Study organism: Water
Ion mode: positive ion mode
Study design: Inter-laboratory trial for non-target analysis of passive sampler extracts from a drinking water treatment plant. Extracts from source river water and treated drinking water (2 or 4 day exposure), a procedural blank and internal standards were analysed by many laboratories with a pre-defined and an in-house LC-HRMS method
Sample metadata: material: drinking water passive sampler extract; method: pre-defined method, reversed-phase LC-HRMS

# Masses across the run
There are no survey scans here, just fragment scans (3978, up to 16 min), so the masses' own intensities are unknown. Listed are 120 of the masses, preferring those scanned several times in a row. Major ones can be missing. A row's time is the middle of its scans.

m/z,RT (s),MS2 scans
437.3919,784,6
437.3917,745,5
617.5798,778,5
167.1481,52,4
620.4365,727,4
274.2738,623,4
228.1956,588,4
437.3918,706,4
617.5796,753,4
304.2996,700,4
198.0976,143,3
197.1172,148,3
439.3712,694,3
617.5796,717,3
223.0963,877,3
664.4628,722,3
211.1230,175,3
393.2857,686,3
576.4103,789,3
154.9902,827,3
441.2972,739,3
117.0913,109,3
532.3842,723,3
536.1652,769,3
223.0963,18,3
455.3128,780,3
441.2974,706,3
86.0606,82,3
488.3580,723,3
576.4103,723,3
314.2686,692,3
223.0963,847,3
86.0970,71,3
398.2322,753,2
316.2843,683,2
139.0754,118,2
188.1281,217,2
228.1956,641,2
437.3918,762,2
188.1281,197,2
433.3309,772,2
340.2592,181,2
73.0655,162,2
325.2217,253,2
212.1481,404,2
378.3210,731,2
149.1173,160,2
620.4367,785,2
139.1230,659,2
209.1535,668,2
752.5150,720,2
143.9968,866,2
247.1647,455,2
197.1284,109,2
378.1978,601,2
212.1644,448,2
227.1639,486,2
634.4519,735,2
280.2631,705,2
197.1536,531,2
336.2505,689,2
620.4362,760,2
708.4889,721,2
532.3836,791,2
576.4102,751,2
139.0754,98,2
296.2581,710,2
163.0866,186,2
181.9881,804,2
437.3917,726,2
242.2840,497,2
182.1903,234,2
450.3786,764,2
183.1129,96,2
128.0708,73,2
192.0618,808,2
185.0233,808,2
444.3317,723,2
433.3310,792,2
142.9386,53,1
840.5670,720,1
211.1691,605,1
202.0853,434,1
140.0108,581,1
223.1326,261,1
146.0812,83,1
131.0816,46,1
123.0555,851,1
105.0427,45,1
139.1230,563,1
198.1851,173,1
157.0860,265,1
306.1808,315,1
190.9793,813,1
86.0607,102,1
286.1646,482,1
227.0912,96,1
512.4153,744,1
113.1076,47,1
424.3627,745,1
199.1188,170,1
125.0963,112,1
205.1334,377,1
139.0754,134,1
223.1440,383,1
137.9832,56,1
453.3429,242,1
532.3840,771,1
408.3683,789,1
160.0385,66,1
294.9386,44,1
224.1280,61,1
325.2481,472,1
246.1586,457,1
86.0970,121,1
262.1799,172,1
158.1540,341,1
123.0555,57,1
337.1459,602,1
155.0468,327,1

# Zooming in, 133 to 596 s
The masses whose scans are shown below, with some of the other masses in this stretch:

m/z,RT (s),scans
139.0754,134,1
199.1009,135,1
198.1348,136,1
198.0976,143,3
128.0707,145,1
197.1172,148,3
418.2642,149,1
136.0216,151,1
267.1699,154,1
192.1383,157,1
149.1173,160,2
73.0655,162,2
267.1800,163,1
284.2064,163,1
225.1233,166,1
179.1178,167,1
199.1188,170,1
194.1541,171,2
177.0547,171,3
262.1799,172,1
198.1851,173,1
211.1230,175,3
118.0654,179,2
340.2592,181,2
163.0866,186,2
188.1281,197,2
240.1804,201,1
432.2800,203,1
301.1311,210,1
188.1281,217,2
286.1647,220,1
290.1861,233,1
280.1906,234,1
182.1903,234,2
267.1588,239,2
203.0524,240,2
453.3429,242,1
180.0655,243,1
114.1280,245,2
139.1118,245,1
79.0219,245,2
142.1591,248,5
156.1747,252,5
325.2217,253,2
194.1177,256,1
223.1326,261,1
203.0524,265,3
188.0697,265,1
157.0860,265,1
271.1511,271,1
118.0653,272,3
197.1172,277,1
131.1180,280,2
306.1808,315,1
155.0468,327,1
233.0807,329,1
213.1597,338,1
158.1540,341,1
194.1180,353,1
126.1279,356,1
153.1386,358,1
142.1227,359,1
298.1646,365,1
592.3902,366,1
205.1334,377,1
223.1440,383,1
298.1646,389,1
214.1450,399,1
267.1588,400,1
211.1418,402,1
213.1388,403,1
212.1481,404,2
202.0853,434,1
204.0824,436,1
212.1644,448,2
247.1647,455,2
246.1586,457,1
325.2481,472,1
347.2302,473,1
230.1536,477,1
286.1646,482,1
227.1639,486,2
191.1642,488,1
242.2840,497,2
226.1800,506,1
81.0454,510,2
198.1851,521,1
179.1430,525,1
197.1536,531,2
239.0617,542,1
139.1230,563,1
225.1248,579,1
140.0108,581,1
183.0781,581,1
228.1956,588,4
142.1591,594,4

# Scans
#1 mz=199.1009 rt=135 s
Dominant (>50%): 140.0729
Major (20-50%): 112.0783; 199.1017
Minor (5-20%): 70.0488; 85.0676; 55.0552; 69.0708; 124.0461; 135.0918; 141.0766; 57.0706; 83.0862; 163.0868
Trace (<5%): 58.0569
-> Small ions: 135.0918 C8H11N2+, 83.0862 C6H11+.

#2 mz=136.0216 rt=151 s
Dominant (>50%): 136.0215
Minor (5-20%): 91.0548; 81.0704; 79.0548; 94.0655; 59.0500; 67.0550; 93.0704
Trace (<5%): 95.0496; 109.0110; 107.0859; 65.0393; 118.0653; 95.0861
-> Tentative composition C7H6NS+. The call may need more than this one scan.

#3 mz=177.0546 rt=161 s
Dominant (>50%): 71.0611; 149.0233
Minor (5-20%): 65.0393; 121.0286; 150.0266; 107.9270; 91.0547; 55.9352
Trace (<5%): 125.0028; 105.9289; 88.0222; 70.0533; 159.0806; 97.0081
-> Ion C10H9O3+, likely [M+H]+ of C10H8O3; structure open. Estimated probability 0.86.
Assigned peaks:
- 65.0393: C5H5+
- 91.0547: C7H7+
- 121.0286: C7H5O2+
- 149.0233: C8H5O3+

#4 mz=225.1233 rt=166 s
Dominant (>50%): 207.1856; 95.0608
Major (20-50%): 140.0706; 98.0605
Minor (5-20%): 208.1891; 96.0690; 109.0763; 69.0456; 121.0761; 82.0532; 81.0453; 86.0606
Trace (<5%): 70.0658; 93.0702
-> Ion C11H17N2O3+, likely [M+H]+ of C11H16N2O3; structure open. Estimated probability 0.77.
Candidates for C11H16N2O3 [M+H]+, with the chance of each:
- O=C1CCCN1CCC(=O)N1CCCC1=O (in silico) (17%)
- none of these (83%)
Assigned peaks:
- 69.0456: C3H5N2+
- 81.0453: C4H5N2+
- 86.0606: C4H8NO+
- 95.0608: C5H7N2+
- 98.0605: C5H8NO+
- 109.0763: C6H9N2+
- 121.0761: C7H9N2+
- 140.0706: C7H10NO2+

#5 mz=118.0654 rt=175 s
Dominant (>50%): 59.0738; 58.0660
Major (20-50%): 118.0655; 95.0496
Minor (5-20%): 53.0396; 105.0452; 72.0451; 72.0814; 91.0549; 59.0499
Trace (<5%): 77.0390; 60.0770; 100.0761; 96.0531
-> Ion formula C8H8N+; adduct and structure open.

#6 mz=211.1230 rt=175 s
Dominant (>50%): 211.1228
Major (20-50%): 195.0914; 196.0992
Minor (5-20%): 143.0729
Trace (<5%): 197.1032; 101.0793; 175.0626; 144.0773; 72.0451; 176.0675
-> Ion C14H15N2+, likely [M+H]+ of C14H14N2; structure open. Estimated probability 0.86.
Candidates for C14H14N2 [M+H]+, with the chance of each:
- 2-methyl-2-(2-methylquinolin-6-yl)propanenitrile, Cc1ccc2cc(C(C)(C)C#N)ccc2n1 (9%)
- 2-methyl-2-(2-methylquinolin-4-yl)propanenitrile, Cc1cc(C(C)(C)C#N)c2ccccc2n1 (3%)
- none of these (88%)
Assigned peaks:
- 143.0729: C10H9N+•
- 195.0914: C13H11N2+
- 196.0992: C13H12N2+•
- 211.1228: precursor

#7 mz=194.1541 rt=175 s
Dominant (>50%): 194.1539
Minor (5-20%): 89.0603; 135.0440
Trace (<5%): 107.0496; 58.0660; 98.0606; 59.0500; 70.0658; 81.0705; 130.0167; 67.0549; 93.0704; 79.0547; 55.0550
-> Tentative composition C12H20NO+. The call may need more than this one scan. Estimated probability 0.83.
Candidates for C12H19NO [M+H]+, with the chance of each:
- 1-azatricyclo[7.3.1.05,13]tridecan-2-one, O=C1CCC2CCCC3CCCN1C32 (12%)
- none of these (88%)
Assigned peaks:
- 55.0550: C4H7+
- 58.0660: C3H8N+
- 59.0500: C3H7O+
- 67.0549: C5H7+
- 70.0658: C4H8N+
- 79.0547: C6H7+
- 81.0705: C6H9+
- 93.0704: C7H9+
- 98.0606: C5H8NO+
- 107.0496: C7H7O+
- 194.1539: precursor

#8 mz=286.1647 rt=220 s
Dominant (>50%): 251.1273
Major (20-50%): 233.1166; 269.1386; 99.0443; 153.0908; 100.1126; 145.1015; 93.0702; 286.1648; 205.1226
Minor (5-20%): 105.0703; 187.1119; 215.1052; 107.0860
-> Ion formula C14H24NO5+; adduct and structure open. Estimated probability 1.00.
Assigned peaks:
- 93.0702: C7H9+
- 99.0443: C5H7O2+
- 105.0703: C8H9+
- 107.0860: C8H11+
- 145.1015: C11H13+
- 153.0908: C9H13O2+
- 187.1119: C13H15O+
- 205.1226: C13H17O2+
- 269.1386: C14H21O5+
- 286.1648: precursor

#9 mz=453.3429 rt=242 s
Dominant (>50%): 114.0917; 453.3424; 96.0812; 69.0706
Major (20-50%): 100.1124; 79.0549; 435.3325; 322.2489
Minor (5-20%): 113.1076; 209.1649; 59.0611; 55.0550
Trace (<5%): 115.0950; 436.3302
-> Likely O=C1CCCCCNC(=O)CCCCCNC(=O)CCCCCNC(=O)CCCCCN1 (C24H44N4O4, [M+H]+). Estimated probability 0.74. Likely class: Lactams.
Candidates for C24H44N4O4 [M+H]+, with the chance of each:
- O=C1CCCCCNC(=O)CCCCCNC(=O)CCCCCNC(=O)CCCCCN1 (74%)
- none of these (26%)
Assigned peaks:
- 55.0550: C4H7+
- 59.0611: C2H7N2+
- 69.0706: C5H9+
- 79.0549: C6H7+
- 96.0812: C6H10N+
- 100.1124: C6H14N+
- 113.1076: C6H13N2+
- 114.0917: C6H12NO+
- 209.1649: C12H21N2O+
- 322.2489: C18H32N3O2+
- 453.3424: precursor

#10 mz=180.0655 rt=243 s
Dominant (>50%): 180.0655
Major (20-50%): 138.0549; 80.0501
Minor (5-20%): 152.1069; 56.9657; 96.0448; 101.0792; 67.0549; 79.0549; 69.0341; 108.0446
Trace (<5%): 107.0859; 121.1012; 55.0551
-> Tentative composition C9H10NO3+. The call may need more than this one scan. Estimated probability 0.72.
Assigned peaks:
- 55.0551: C4H7+
- 67.0549: C5H7+
- 69.0341: C4H5O+
- 79.0549: C6H7+
- 80.0501: C5H6N+
- 96.0448: C5H6NO+
- 108.0446: C6H6NO+
- 138.0549: C7H8NO2+
- 180.0655: precursor

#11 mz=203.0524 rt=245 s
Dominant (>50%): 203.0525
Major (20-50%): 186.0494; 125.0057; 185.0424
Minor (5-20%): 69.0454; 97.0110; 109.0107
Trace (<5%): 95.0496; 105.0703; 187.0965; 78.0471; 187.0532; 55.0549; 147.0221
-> [M+H]+ of C12H10OS; best candidate, uncertain: Diphenylsulfoxide, [O-][S+](c1ccccc1)c1ccccc1. Estimated probability 0.58.
Candidates for C12H10OS [M+H]+, with the chance of each:
- Diphenylsulfoxide, [O-][S+](c1ccccc1)c1ccccc1 (58%)
- none of these (42%)
Assigned peaks:
- 55.0549: C4H7+
- 78.0471: C6H6+•
- 95.0496: C6H7O+
- 97.0110: C5H5S+
- 105.0703: C8H9+
- 109.0107: C6H5S+
- 125.0057: C6H5OS+
- 185.0424: C12H9S+
- 186.0494: C12H10S+•
- 203.0525: precursor

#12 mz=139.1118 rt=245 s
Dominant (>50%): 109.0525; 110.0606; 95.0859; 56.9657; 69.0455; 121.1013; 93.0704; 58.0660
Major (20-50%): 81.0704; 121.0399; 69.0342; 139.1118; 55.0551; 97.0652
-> Precursor loses H2O to 121.1013, C3H6 to 97.0652, C2H6O to 93.0704. Small ions: 121.1013 C9H13+, 97.0652 C6H9O+, 95.0859 C7H11+, 93.0704 C7H9+, 81.0704 C6H9+.

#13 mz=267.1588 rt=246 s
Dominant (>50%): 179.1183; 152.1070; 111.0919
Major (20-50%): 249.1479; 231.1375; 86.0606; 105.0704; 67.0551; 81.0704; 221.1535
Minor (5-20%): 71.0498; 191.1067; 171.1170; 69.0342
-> Ion C15H23O4+, likely [M+H]+ of C15H22O4; structure open.

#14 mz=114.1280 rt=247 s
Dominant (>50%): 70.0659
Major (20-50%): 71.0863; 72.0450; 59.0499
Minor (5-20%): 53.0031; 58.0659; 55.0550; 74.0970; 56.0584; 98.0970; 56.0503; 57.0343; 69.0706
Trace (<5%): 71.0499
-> Ion C7H16N+, likely [M+H]+ of C7H15N; structure open. This scan alone may not settle the call. Estimated probability 0.89.
Candidates for C7H15N [M+H]+, with the chance of each:
- Azocane, C1CCCNCCC1 (11%)
- 2,6-Dimethylpiperidine, CC1CCCC(C)N1 (5%)
- 2-ethylpiperidine, CCC1CCCCN1 (4%)
- 2,4-dimethylpiperidine, CC1CCNC(C)C1 (4%)
- none of these (76%)
Assigned peaks:
- 55.0550: C4H7+
- 56.0503: C3H6N+
- 58.0659: C3H8N+
- 69.0706: C5H9+
- 70.0659: C4H8N+
- 71.0863: C5H11+
- 74.0970: C4H12N+
- 98.0970: C6H12N+

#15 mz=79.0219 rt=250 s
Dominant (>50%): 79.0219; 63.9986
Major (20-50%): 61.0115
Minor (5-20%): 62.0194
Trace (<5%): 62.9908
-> Tentative composition C2H7OS+. Estimated probability 0.90.
Candidates for C2H6OS [M+H]+, with the chance of each:
- Dimethyl sulfoxide, C[S+](C)[O-] (31%)
- 2-Mercaptoethanol, OCCS (4%)
- none of these (65%)
Assigned peaks:
- 61.0115: C2H5S+
- 62.9908: CH3OS+
- 79.0219: precursor

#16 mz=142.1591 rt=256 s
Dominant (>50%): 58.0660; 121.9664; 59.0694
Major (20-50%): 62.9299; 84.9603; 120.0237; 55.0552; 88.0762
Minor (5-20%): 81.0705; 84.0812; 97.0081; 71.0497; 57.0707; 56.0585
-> Ion formula C9H20N+; adduct and structure open. This scan alone may not settle the call. Some main peaks are unassigned, so the spectrum may be mixed.

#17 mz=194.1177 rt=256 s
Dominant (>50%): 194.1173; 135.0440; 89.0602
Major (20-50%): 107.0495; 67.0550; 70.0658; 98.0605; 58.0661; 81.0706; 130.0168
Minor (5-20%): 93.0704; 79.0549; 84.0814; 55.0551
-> Precursor loses C3H9N to 135.0440. Small ions: 107.0495 C7H7O+, 98.0605 C5H8NO+, 93.0704 C7H9+, 89.0602 C4H9O2+, 84.0814 C5H10N+. Commonly read as 89.0602 (polyethylene glycol unit), 84.0814 (lysine or pipecolate immonium), though other structures fit.

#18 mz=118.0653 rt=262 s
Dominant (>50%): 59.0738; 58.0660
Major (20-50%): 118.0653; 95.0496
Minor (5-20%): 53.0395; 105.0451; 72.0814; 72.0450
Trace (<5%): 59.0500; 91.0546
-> Ion formula C8H8N+; adduct and structure open.

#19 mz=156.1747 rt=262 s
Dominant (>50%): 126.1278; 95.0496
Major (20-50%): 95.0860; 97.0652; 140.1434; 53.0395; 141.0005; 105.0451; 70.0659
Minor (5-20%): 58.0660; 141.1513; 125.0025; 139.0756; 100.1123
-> Tentative composition C10H22N+. Some main peaks are unassigned, so the spectrum may be mixed.

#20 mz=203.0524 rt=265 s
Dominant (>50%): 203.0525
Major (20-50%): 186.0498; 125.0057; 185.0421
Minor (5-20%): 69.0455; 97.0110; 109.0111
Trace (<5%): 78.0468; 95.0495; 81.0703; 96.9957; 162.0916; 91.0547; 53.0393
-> [M+H]+ of C12H10OS; best candidate, uncertain: Diphenylsulfoxide, [O-][S+](c1ccccc1)c1ccccc1. Estimated probability 0.58.
Candidates for C12H10OS [M+H]+, with the chance of each:
- Diphenylsulfoxide, [O-][S+](c1ccccc1)c1ccccc1 (58%)
- none of these (42%)
Assigned peaks:
- 53.0393: C4H5+
- 78.0468: C6H6+•
- 91.0547: C7H7+
- 95.0495: C6H7O+
- 97.0110: C5H5S+
- 109.0111: C6H5S+
- 125.0057: C6H5OS+
- 185.0421: C12H9S+
- 186.0498: C12H10S+•
- 203.0525: precursor

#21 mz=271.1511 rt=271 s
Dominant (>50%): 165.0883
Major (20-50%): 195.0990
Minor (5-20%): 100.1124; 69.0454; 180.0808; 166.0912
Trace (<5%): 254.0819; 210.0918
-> No confident match or formula.

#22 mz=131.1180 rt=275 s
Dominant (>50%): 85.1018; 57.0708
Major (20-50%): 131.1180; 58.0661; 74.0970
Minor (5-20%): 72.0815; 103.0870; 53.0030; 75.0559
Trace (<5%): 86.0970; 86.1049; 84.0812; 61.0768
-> Ion C6H15N2O+, likely [M+H]+ of C6H14N2O; structure open. Estimated probability 0.93.
Candidates for C6H14N2O [M+H]+, with the chance of each:
- N-butyl-N-ethylnitrous amide, CCCCN(CC)N=O (31%)
- none of these (69%)
Assigned peaks:
- 53.0030: C3HO+
- 57.0708: C4H9+
- 58.0661: C3H8N+
- 72.0815: C4H10N+
- 74.0970: C4H12N+
- 75.0559: C2H7N2O+
- 84.0812: C5H10N+
- 86.0970: C5H12N+
- 103.0870: C4H11N2O+
- 131.1180: precursor

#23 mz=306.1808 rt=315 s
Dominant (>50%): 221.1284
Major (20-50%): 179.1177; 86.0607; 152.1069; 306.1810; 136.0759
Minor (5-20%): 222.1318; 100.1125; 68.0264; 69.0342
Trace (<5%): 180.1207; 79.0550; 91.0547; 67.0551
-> Ion C16H24N3O3+, likely [M+H]+ of C16H23N3O3; structure open. Estimated probability 0.88.
Candidates for C16H23N3O3 [M+H]+, with the chance of each:
- O=C(CC1COCCN1)Oc1cccc(N2CCNCC2)c1 (in silico) (11%)
- O=C(CC1COCCN1)N1CCN(c2ccccc2O)CC1 (8%)
- none of these (81%)
Assigned peaks:
- 69.0342: C4H5O+
- 86.0607: C4H8NO+
- 100.1125: C6H14N+
- 136.0759: C8H10NO+
- 152.1069: C9H14NO+
- 179.1177: C10H15N2O+
- 221.1284: C12H17N2O2+
- 306.1810: precursor

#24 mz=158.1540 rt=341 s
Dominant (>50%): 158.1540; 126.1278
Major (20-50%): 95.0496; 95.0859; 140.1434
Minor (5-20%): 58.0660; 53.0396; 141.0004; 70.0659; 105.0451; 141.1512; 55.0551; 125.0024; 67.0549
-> Tentative composition C9H20NO+. Estimated probability 0.59.
Assigned peaks:
- 53.0396: C4H5+
- 55.0551: C4H7+
- 58.0660: C3H8N+
- 67.0549: C5H7+
- 70.0659: C4H8N+
- 95.0859: C7H11+
- 126.1278: C8H16N+
- 140.1434: C9H18N+
- 158.1540: precursor

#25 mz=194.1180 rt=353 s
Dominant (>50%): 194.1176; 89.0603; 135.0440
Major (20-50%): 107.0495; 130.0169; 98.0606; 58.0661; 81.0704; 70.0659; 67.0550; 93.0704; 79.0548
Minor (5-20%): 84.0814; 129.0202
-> Tentative composition C11H16NO2+. This ion alone may not settle the call. Estimated probability 0.65.
Assigned peaks:
- 58.0661: C3H8N+
- 67.0550: C5H7+
- 70.0659: C4H8N+
- 79.0548: C6H7+
- 81.0704: C6H9+
- 84.0814: C5H10N+
- 93.0704: C7H9+
- 98.0606: C5H8NO+
- 107.0495: C7H7O+
- 135.0440: C8H7O2+
- 194.1176: precursor

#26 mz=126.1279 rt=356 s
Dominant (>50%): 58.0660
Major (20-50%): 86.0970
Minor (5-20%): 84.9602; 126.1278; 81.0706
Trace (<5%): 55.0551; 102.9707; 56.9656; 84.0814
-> Tentative composition C8H16N+. Estimated probability 0.68.
Assigned peaks:
- 55.0551: C4H7+
- 58.0660: C3H8N+
- 81.0706: C6H9+
- 86.0970: C5H12N+
- 126.1278: precursor

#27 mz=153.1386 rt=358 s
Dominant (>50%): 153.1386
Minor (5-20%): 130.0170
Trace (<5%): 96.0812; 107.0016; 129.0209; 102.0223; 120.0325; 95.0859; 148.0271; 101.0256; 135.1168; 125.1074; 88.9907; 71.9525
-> Tentative composition C9H17N2+.

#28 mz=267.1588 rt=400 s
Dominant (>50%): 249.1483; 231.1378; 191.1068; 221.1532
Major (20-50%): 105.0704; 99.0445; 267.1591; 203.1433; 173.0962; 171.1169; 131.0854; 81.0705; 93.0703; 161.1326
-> Tentative composition C15H23O4+. The call may need more than this one scan. Estimated probability 0.83.
Assigned peaks:
- 81.0705: C6H9+
- 93.0703: C7H9+
- 99.0445: C5H7O2+
- 105.0704: C8H9+
- 131.0854: C10H11+
- 161.1326: C12H17+
- 171.1169: C13H15+
- 173.0962: C12H13O+
- 191.1068: C12H15O2+
- 203.1433: C14H19O+
- 221.1532: C14H21O2+
- 231.1378: C15H19O2+
- 249.1483: C15H21O3+
- 267.1591: precursor

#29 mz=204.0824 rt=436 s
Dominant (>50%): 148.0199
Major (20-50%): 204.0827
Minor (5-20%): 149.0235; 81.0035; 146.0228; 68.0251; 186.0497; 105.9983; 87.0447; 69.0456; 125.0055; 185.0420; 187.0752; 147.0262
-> Tentative composition C7H13ClN5+. The selected precursor is its M+2 isotope peak.

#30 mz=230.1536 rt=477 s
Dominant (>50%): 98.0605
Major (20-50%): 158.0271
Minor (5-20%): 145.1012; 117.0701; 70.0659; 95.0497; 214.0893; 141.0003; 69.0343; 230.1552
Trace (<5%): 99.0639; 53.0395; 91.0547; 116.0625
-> Ion C15H20NO+, likely [M+H]+ of C15H19NO; structure open. Estimated probability 0.76.
Assigned peaks:
- 53.0395: C4H5+
- 69.0343: C4H5O+
- 70.0659: C4H8N+
- 95.0497: C6H7O+
- 98.0605: C5H8NO+
- 117.0701: C9H9+
- 145.1012: C11H13+
- 230.1552: precursor

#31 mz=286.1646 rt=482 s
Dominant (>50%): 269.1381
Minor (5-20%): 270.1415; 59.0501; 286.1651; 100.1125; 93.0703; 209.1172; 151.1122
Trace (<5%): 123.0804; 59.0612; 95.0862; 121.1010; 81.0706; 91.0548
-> Ion C14H24NO5+, likely [M+NH4]+ of C14H20O5; structure open. Estimated probability 0.89.
Assigned peaks:
- 59.0501: C3H7O+
- 93.0703: C7H9+
- 123.0804: C8H11O+
- 151.1122: C10H15O+
- 209.1172: C12H17O3+
- 269.1381: C14H21O5+
- 286.1651: precursor

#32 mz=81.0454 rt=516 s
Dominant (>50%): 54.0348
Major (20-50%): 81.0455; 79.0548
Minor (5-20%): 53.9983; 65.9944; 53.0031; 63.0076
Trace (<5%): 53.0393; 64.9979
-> Precursor loses HCN to 54.0348.

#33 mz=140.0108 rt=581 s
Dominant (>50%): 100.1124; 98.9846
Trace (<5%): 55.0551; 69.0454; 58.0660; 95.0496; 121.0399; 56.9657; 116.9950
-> Tentative composition C2H7NO4P+. The call may need more than this one scan. Some main peaks are unassigned, so the spectrum may be mixed.

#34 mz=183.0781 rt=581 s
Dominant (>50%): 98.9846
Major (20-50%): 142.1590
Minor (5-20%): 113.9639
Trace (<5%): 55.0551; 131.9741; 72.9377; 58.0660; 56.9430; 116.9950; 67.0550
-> [M+H]+ of C6H15O4P; best candidate, uncertain: Triethyl phosphate, CCOP(=O)(OCC)OCC. The call may need more than this one scan. Estimated probability 0.53.
Candidates for C6H15O4P [M+H]+, with the chance of each:
- Triethyl phosphate, CCOP(=O)(OCC)OCC (53%)
- none of these (47%)
Assigned peaks:
- 55.0551: C4H7+
- 98.9846: H4O4P+

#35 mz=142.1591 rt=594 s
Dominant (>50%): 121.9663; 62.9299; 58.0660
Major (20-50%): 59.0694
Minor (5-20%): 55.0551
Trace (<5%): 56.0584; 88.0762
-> Ion formula C9H20N+; adduct and structure open. This scan alone may not settle the call. Some main peaks are unassigned, so the spectrum may be mixed.

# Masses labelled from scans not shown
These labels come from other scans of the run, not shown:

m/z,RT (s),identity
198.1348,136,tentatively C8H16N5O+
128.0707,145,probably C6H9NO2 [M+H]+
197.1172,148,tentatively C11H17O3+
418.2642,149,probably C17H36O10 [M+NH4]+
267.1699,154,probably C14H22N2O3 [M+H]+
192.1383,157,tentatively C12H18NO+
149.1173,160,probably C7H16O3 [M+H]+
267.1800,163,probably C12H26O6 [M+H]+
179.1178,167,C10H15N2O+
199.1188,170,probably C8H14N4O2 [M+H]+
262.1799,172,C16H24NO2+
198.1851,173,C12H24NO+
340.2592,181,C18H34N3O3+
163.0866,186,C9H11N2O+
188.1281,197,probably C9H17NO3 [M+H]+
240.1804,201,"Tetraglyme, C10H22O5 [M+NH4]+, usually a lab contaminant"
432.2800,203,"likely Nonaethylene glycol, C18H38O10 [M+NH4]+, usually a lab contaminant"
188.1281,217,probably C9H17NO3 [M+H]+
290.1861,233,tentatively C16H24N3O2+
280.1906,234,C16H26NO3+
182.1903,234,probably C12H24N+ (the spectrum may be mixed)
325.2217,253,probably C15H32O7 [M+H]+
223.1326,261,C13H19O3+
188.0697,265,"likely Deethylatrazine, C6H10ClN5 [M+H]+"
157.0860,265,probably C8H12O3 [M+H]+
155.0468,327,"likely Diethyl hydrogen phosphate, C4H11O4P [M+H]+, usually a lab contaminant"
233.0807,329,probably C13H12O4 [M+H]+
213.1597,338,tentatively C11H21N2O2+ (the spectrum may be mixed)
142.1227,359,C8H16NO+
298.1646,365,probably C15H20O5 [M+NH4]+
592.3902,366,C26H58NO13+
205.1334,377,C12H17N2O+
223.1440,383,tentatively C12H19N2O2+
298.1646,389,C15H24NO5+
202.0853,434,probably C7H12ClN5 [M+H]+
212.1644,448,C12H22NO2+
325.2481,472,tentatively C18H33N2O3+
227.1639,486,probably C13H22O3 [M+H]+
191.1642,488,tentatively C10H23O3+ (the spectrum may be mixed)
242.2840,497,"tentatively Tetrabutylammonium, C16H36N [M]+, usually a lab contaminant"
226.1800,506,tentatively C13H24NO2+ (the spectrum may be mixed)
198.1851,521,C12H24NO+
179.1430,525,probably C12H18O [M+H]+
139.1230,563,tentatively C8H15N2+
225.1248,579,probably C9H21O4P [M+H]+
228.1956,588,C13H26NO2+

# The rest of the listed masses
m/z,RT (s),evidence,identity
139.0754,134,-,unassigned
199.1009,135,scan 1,unassigned
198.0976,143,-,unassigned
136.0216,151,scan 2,tentatively C7H6NS+
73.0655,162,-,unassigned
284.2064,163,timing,probably [M+NH4]+ of the molecule that gives 267.1800 (C12H26O6)
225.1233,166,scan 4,probably C11H16N2O3 [M+H]+
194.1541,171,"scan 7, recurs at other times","tentatively C12H20NO+ (perhaps background, or a peak's tail)"
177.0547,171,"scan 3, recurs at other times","probably C10H8O3 [M+H]+ (perhaps background, or a peak's tail)"
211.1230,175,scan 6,probably C14H14N2 [M+H]+
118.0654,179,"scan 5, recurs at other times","probably C8H8N+ (perhaps background, or a peak's tail)"
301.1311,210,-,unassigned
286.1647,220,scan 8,C14H24NO5+
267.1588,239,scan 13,probably C15H22O4 [M+H]+
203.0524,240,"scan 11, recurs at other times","tentatively Diphenylsulfoxide, C12H10OS [M+H]+, usually a lab contaminant (perhaps background, or a peak's tail)"
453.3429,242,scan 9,"likely O=C1CCCCCNC(=O)CCCCCNC(=O)CCCCCNC(=O)CCCCCN1, C24H44N4O4 [M+H]+, usually a lab contaminant"
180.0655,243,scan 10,tentatively C9H10NO3+
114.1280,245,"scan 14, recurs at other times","probably C7H15N [M+H]+ (perhaps background, or a peak's tail)"
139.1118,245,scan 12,unassigned
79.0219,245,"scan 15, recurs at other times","tentatively C2H7OS+ (perhaps background, or a peak's tail)"
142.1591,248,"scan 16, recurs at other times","probably C9H20N+ (the spectrum may be mixed) (perhaps background, or a peak's tail)"
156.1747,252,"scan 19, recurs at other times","tentatively C10H22N+ (the spectrum may be mixed) (perhaps background, or a peak's tail)"
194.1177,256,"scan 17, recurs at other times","unassigned (perhaps background, or a peak's tail)"
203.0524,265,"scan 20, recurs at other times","tentatively Diphenylsulfoxide, C12H10OS [M+H]+, usually a lab contaminant (perhaps background, or a peak's tail)"
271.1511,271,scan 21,unassigned
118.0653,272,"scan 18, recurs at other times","probably C8H8N+ (perhaps background, or a peak's tail)"
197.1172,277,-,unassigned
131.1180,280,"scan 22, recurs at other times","probably C6H14N2O [M+H]+ (perhaps background, or a peak's tail)"
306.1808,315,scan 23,probably C16H23N3O3 [M+H]+
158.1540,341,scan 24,tentatively C9H20NO+
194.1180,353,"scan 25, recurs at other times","tentatively C11H16NO2+ (perhaps background, or a peak's tail)"
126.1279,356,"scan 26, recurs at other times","tentatively C8H16N+ (perhaps background, or a peak's tail)"
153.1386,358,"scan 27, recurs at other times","tentatively C9H17N2+ (perhaps background, or a peak's tail)"
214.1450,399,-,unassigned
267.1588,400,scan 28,tentatively C15H23O4+
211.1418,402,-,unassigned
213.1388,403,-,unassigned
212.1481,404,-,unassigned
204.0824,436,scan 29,perhaps an isotope peak of C7H13ClN5+
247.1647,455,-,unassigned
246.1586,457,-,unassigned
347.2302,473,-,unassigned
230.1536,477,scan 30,probably C15H19NO [M+H]+
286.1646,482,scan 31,probably C14H20O5 [M+NH4]+
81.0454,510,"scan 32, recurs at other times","unassigned (perhaps background, or a peak's tail)"
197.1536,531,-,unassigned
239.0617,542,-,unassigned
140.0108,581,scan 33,tentatively C2H7NO4P+ (the spectrum may be mixed)
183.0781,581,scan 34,"tentatively Triethyl phosphate, C6H15O4P [M+H]+, usually a lab contaminant"
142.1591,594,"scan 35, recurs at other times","probably C9H20N+ (the spectrum may be mixed) (perhaps background, or a peak's tail)"

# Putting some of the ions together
- At 163 s, 2 masses probably come from one molecule, C12H26O6: 267.1800 [M+H]+ and 284.2064 [M+NH4]+.